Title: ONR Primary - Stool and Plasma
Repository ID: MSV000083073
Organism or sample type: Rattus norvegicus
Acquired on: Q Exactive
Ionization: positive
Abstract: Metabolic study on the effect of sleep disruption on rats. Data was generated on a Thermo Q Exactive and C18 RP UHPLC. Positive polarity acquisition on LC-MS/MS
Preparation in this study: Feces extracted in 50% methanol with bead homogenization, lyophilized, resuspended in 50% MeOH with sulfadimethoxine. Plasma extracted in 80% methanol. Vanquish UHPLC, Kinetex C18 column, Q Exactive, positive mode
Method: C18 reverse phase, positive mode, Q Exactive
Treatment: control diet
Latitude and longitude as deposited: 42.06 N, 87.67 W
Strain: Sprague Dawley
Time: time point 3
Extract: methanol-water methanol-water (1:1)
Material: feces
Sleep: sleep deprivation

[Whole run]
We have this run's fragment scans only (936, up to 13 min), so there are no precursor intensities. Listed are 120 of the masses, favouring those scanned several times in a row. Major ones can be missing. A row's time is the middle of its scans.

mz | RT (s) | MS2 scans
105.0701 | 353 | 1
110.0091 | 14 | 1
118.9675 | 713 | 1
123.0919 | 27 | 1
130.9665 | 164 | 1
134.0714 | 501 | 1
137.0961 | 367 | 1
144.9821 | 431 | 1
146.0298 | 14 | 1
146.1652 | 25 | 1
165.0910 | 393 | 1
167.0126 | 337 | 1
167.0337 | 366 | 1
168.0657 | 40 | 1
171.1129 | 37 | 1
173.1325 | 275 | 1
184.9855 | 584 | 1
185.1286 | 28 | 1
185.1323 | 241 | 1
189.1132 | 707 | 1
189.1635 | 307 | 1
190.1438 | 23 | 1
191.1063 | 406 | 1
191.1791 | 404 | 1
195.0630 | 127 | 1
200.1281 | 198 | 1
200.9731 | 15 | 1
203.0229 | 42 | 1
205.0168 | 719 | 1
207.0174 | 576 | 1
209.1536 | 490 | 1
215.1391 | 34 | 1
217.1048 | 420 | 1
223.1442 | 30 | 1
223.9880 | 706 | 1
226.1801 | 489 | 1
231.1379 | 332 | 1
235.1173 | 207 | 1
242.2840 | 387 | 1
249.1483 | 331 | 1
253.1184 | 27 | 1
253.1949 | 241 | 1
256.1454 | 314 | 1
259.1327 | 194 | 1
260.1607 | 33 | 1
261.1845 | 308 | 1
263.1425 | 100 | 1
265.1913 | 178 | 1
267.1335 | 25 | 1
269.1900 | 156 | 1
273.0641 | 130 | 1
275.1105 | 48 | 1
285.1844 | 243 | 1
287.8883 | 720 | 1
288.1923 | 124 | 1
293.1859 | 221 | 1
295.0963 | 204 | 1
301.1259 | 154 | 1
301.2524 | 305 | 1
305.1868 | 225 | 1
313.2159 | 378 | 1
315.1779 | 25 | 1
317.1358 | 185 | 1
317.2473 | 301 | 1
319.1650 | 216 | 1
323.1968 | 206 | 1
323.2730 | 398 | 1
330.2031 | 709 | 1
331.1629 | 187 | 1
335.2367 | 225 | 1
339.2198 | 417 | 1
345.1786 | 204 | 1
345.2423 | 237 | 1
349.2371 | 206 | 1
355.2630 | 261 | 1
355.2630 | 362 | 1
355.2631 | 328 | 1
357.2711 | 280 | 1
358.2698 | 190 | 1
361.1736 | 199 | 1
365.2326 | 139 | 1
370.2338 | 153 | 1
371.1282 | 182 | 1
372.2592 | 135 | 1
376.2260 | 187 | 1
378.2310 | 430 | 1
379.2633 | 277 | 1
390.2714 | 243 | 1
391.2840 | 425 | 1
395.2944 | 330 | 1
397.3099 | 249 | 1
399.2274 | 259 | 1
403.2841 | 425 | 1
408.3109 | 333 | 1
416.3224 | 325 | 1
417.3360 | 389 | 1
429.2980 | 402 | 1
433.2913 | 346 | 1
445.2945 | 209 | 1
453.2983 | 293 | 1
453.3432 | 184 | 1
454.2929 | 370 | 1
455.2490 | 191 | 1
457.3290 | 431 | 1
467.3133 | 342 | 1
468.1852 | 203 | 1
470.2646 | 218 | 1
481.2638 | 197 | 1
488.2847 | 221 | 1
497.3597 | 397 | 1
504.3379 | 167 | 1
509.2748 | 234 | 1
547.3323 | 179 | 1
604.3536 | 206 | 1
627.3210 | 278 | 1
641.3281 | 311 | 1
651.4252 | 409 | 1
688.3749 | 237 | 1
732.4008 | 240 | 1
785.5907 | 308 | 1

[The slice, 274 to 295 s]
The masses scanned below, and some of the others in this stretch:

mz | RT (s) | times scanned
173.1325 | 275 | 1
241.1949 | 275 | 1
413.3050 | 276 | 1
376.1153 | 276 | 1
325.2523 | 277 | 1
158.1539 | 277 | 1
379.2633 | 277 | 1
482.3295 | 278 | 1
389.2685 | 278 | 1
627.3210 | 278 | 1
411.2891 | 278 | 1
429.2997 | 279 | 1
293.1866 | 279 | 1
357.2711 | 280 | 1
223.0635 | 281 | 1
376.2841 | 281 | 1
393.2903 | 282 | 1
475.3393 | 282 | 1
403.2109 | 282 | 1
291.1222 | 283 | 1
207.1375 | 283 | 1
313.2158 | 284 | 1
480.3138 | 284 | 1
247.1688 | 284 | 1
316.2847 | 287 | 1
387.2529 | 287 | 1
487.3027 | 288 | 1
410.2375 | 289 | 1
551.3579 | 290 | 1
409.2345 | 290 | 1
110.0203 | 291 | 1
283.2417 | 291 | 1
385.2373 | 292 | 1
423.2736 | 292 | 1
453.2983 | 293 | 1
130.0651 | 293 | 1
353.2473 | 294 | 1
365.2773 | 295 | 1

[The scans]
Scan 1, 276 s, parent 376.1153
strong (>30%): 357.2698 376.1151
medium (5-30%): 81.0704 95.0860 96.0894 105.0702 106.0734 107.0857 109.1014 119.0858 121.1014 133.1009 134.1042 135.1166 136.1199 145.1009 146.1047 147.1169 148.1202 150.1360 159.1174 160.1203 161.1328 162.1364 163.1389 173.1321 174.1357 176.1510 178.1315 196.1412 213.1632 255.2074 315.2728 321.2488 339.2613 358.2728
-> Small ions: 173.1321 C13H17+, 161.1328 C12H17+, 159.1174 C12H15+, 147.1169 C11H15+, 145.1009 C11H13+, 135.1166 C10H15+, 133.1009 C10H13+, 121.1014 C9H13+, 119.0858 C9H11+, 109.1014 C8H13+, 107.0857 C8H11+, 105.0702 C8H9+, 95.0860 C7H11+, 81.0704 C6H9+.

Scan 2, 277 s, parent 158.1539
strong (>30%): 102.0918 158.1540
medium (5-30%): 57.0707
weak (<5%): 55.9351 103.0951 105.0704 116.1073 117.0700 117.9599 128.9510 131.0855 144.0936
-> Ion C9H20NO+, likely [M+H]+ of C9H19NO; structure open. This scan alone may not settle the call.
Peak formulas, by exact mass: 57.0707: C4H9+ | 102.0918: C5H12NO+ loss of C4H8 | 158.1540: precursor

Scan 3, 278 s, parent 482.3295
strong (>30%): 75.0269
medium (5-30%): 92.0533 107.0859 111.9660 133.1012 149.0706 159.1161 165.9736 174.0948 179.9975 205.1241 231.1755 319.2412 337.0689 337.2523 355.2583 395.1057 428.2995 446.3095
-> Tentatively CSCCNC(=O)CCC(C)C1CCC2C3C(O)C(O)C4CC(O)CCC4(C)C3CCC12C (C27H47NO4S, [M+H]+). Class: Steroids and steroid derivatives.
Peak formulas, by exact mass: 75.0269: C3H7S+ | 92.0533: C3H10NS+ | 107.0859: C8H11+ | 133.1012: C10H13+ | 159.1161: C12H15+ | 174.0948: C8H16NOS+ | 231.1755: C16H23O+ | 319.2412: C24H31+ | 337.2523: C24H33O+ | 428.2995: C27H42NOS+ loss of 3 H2O | 446.3095: C27H44NO2S+ loss of 2 H2O
Chance of each structure for C27H47NO4S [M+H]+: CSCCNC(=O)CCC(C)C1CCC2C3C(O)C(O)C4CC(O)CCC4(C)C3CCC12C, p=0.54 | CSCCNC(=O)CCC(C)C1CCC2C3C(O)CC4CC(O)CCC4(C)C3CC(O)C12C, p=0.17 | other, p=0.29

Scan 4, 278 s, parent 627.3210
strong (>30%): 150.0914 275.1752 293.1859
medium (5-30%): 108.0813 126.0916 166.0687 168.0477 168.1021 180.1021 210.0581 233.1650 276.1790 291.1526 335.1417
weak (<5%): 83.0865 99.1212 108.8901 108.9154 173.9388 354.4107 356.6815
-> Tentative composition C33H47N4O6S+.
Peak formulas, by exact mass: 108.0813: C7H10N+ | 126.0916: C7H12NO+ | 150.0914: C9H12NO+ | 166.0687: C9H12NS+ | 168.0477: C8H10NOS+ | 168.1021: C9H14NO2+ | 180.1021: C10H14NO2+ | 210.0581: C10H12NO2S+ | 233.1650: C14H21N2O+ | 275.1752: C16H23N2O2+ | 291.1526: C16H23N2OS+ | 293.1859: C16H25N2O3+

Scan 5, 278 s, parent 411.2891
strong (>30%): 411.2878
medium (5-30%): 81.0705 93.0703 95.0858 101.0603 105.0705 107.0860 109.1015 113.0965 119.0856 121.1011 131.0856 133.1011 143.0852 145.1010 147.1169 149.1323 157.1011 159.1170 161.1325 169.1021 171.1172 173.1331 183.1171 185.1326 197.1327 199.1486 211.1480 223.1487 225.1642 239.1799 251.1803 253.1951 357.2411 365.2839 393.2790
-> Mass differences fit H2O to 393.2790, CH2O2 to 365.2839. Small ions: 173.1331 C13H17+, 171.1172 C13H15+, 161.1325 C12H17+, 159.1170 C12H15+, 157.1011 C12H13+, 149.1323 C11H17+, 147.1169 C11H15+, 145.1010 C11H13+, 143.0852 C11H11+, 133.1011 C10H13+, 131.0856 C10H11+, 121.1011 C9H13+, 119.0856 C9H11+, 113.0965 C7H13O+, 109.1015 C8H13+, 107.0860 C8H11+, 105.0705 C8H9+, 101.0603 C5H9O2+, 95.0858 C7H11+, 93.0703 C7H9+, 81.0705 C6H9+.

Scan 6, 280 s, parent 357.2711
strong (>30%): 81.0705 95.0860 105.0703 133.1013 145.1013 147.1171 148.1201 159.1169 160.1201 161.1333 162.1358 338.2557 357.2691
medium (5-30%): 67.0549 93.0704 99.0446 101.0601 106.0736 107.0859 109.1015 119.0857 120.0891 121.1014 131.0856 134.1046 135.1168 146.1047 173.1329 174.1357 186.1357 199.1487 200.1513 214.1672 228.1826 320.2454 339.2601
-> Small ions: 147.1171 C11H15+, 145.1013 C11H13+, 135.1168 C10H15+, 133.1013 C10H13+, 131.0856 C10H11+, 121.1014 C9H13+, 119.0857 C9H11+, 109.1015 C8H13+, 107.0859 C8H11+, 105.0703 C8H9+, 101.0601 C5H9O2+, 99.0446 C5H7O2+, 95.0860 C7H11+, 93.0704 C7H9+, 81.0705 C6H9+, 67.0549 C5H7+.

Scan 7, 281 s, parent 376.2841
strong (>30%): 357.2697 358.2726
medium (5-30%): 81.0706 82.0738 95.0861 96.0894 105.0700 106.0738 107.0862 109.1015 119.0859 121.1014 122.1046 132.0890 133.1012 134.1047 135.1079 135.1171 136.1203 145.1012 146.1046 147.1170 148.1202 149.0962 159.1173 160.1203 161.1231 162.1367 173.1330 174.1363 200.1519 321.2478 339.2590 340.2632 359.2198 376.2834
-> Tentative composition C23H38NO3+.

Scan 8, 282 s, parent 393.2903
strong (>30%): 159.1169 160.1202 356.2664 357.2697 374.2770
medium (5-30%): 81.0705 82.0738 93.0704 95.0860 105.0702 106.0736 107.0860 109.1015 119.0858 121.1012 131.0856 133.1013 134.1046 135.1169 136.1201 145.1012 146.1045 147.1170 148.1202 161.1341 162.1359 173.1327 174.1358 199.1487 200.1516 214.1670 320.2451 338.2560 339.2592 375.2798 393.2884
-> Small ions: 173.1327 C13H17+, 159.1169 C12H15+, 147.1170 C11H15+, 145.1012 C11H13+, 135.1169 C10H15+, 133.1013 C10H13+, 131.0856 C10H11+, 121.1012 C9H13+, 119.0858 C9H11+, 109.1015 C8H13+, 107.0860 C8H11+, 105.0702 C8H9+, 95.0860 C7H11+, 93.0704 C7H9+, 81.0705 C6H9+.

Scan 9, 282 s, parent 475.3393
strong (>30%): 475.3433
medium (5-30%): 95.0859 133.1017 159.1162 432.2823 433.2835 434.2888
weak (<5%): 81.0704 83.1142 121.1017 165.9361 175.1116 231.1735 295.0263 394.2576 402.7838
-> Tentative composition C29H47O5+. This scan alone may not settle the call.

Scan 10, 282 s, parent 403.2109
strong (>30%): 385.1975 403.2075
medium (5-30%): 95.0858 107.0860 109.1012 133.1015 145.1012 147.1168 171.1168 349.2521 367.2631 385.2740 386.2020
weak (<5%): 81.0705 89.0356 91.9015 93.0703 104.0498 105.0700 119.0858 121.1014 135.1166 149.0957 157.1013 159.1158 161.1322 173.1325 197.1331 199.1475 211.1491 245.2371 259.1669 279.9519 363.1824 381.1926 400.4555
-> Ion C21H32NaO6+, likely [M+Na]+ of C21H32O6; structure open.
Peak formulas, by exact mass: 81.0705: C6H9+ | 93.0703: C7H9+ | 95.0858: C7H11+ | 105.0700: C8H9+ | 107.0860: C8H11+ | 109.1012: C8H13+ | 119.0858: C9H11+ | 121.1014: C9H13+ | 133.1015: C10H13+ | 135.1166: C10H15+ | 145.1012: C11H13+ | 147.1168: C11H15+ | 149.0957: C10H13O+ | 157.1013: C12H13+ | 161.1322: C12H17+ | 171.1168: C13H15+ | 173.1325: C13H17+ | 197.1331: C15H17+ | 199.1475: C15H19+ | 211.1491: C16H19+ | 259.1669: C15H24NaO2+ | 385.1975: C21H30NaO5+ loss of H2O | 403.2075: precursor

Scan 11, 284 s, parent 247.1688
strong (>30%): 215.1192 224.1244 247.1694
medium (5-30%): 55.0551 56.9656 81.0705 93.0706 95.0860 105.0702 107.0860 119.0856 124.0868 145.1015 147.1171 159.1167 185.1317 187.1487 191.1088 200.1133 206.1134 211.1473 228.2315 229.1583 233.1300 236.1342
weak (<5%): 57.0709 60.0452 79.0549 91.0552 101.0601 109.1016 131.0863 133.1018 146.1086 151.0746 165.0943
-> Composition C16H23O2+; not identified further. Some main peaks are unassigned, so the spectrum may be mixed.

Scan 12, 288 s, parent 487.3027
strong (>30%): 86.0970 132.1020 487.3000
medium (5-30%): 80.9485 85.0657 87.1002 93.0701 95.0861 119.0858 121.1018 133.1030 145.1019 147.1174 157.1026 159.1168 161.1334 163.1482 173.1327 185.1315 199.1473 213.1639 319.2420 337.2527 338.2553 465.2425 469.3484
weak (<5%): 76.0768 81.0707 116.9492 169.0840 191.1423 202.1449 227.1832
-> Small ions: 173.1327 C13H17+, 163.1482 C12H19+, 161.1334 C12H17+, 159.1168 C12H15+, 147.1174 C11H15+, 145.1019 C11H13+, 132.1020 C6H14NO2+, 121.1018 C9H13+, 119.0858 C9H11+, 95.0861 C7H11+, 93.0701 C7H9+, 86.0970 C5H12N+. Often a marker: 86.0970 (leucine or isoleucine immonium); isomers are possible.

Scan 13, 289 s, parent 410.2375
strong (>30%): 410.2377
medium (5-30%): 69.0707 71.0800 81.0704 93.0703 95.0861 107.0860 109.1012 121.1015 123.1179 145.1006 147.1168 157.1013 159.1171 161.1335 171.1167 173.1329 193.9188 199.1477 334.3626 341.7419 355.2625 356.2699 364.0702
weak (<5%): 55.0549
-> Tentative composition C24H34NaO4+. What was isolated is the M+1 isotope of that ion.

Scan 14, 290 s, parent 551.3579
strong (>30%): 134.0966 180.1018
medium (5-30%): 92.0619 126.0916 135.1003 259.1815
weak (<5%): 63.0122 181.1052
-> Small ions: 134.0966 C9H12N+, 126.0916 C7H12NO+.

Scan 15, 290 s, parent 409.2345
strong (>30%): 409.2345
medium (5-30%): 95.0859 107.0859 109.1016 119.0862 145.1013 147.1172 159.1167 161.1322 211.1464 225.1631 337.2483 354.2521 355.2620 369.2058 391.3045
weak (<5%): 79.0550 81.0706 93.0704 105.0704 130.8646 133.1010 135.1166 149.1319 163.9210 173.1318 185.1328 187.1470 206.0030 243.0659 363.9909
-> Tentative composition C24H34NaO4+.
Peak formulas, by exact mass: 79.0550: C6H7+ | 81.0706: C6H9+ | 93.0704: C7H9+ | 95.0859: C7H11+ | 105.0704: C8H9+ | 107.0859: C8H11+ | 109.1016: C8H13+ | 119.0862: C9H11+ | 133.1010: C10H13+ | 135.1166: C10H15+ | 145.1013: C11H13+ | 147.1172: C11H15+ | 149.1319: C11H17+ | 159.1167: C12H15+ | 161.1322: C12H17+ | 173.1318: C13H17+ | 185.1328: C14H17+ | 225.1631: C17H21+ | 409.2345: precursor

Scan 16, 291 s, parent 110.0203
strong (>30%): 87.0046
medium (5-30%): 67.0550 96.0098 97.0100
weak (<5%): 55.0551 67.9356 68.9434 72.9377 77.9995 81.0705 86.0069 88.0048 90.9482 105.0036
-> Likely inorganic or metal-containing ion. This scan alone may not settle the call.

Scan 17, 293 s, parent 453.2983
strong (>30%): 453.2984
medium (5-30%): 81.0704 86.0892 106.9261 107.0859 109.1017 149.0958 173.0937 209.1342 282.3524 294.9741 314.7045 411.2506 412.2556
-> Ion C27H42NaO4+, likely [M+Na]+ of C27H42O4; structure open. This scan alone may not settle the call.
Peak formulas, by exact mass: 81.0704: C6H9+ | 107.0859: C8H11+ | 109.1017: C8H13+ | 149.0958: C10H13O+ | 173.0937: C10H14NaO+ | 411.2506: C24H36NaO4+ loss of C3H6 | 453.2984: precursor
Chance of each structure for C27H42O4 [M+Na]+: CC(C)OC(=O)CCC(C)C1CCC2C3C(=O)CC4CC(=O)CCC4(C)C3CCC12C, p=0.05 | dihydroxy-24-oxocalciol, C=C1C(=CC=C2CCCC3(C)C2CCC3C(C)CCC(=O)C(C)(C)O)CC(O)CC1O, p=0.04 | 23S,25-dihydroxy-24-oxocholecalciferol, C=C1CCC(O)CC1=CC=C1CCCC2(C)C1CCC2C(C)CC(O)C(=O)C(C)(C)O, p=0.03 | other, p=0.88

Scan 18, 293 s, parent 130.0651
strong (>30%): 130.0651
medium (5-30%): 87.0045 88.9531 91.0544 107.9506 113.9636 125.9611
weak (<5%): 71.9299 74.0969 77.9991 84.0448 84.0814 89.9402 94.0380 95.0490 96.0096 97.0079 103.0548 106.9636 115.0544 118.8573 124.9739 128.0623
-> Tentative composition C9H8N+. May be an in-source fragment.

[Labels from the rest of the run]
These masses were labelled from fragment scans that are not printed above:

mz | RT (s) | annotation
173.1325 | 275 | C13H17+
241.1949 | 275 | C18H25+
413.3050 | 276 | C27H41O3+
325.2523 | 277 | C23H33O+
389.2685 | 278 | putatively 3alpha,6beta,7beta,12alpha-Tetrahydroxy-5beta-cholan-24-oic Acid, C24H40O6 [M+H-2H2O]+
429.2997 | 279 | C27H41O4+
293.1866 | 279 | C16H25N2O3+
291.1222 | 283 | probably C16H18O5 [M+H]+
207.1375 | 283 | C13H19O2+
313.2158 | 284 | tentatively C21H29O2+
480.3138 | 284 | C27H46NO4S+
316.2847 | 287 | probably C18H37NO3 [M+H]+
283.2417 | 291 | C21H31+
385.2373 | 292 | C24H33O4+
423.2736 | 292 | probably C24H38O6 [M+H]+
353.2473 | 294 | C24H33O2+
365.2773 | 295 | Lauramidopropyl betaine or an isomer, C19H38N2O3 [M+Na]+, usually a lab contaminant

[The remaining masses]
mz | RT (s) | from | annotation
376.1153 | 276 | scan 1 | unlabelled
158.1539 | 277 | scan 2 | probably C9H19NO [M+H]+
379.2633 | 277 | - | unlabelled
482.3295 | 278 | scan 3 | tentatively CSCCNC(=O)CCC(C)C1CCC2C3C(O)C(O)C4CC(O)CCC4(C)C3CCC12C, C27H47NO4S [M+H]+
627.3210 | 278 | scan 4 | tentatively C33H47N4O6S+
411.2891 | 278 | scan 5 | unlabelled
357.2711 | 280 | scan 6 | unlabelled
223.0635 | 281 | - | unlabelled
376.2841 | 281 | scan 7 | tentatively C23H38NO3+
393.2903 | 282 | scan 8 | unlabelled
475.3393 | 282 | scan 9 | tentatively C29H47O5+
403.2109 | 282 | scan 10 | probably C21H32O6 [M+Na]+
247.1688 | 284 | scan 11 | probably C16H23O2+ (the spectrum may be mixed)
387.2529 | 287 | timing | probably [M+H-2H2O]+ of the molecule that gives 423.2736 (C24H38O6)
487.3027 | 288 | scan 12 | unlabelled
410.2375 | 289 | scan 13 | perhaps an isotope peak of C24H34NaO4+
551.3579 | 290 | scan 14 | unlabelled
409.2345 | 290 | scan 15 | tentatively C24H34NaO4+
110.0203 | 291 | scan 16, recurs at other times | probably an inorganic or metal-containing ion (perhaps background, or a peak's tail)
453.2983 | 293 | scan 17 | probably C27H42O4 [M+Na]+
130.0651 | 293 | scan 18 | tentatively C9H8N+

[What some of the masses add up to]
- At 292 s, 2 masses probably come from one molecule, C24H38O6: 423.2736 [M+H]+ and 387.2529 [M+H-2H2O]+.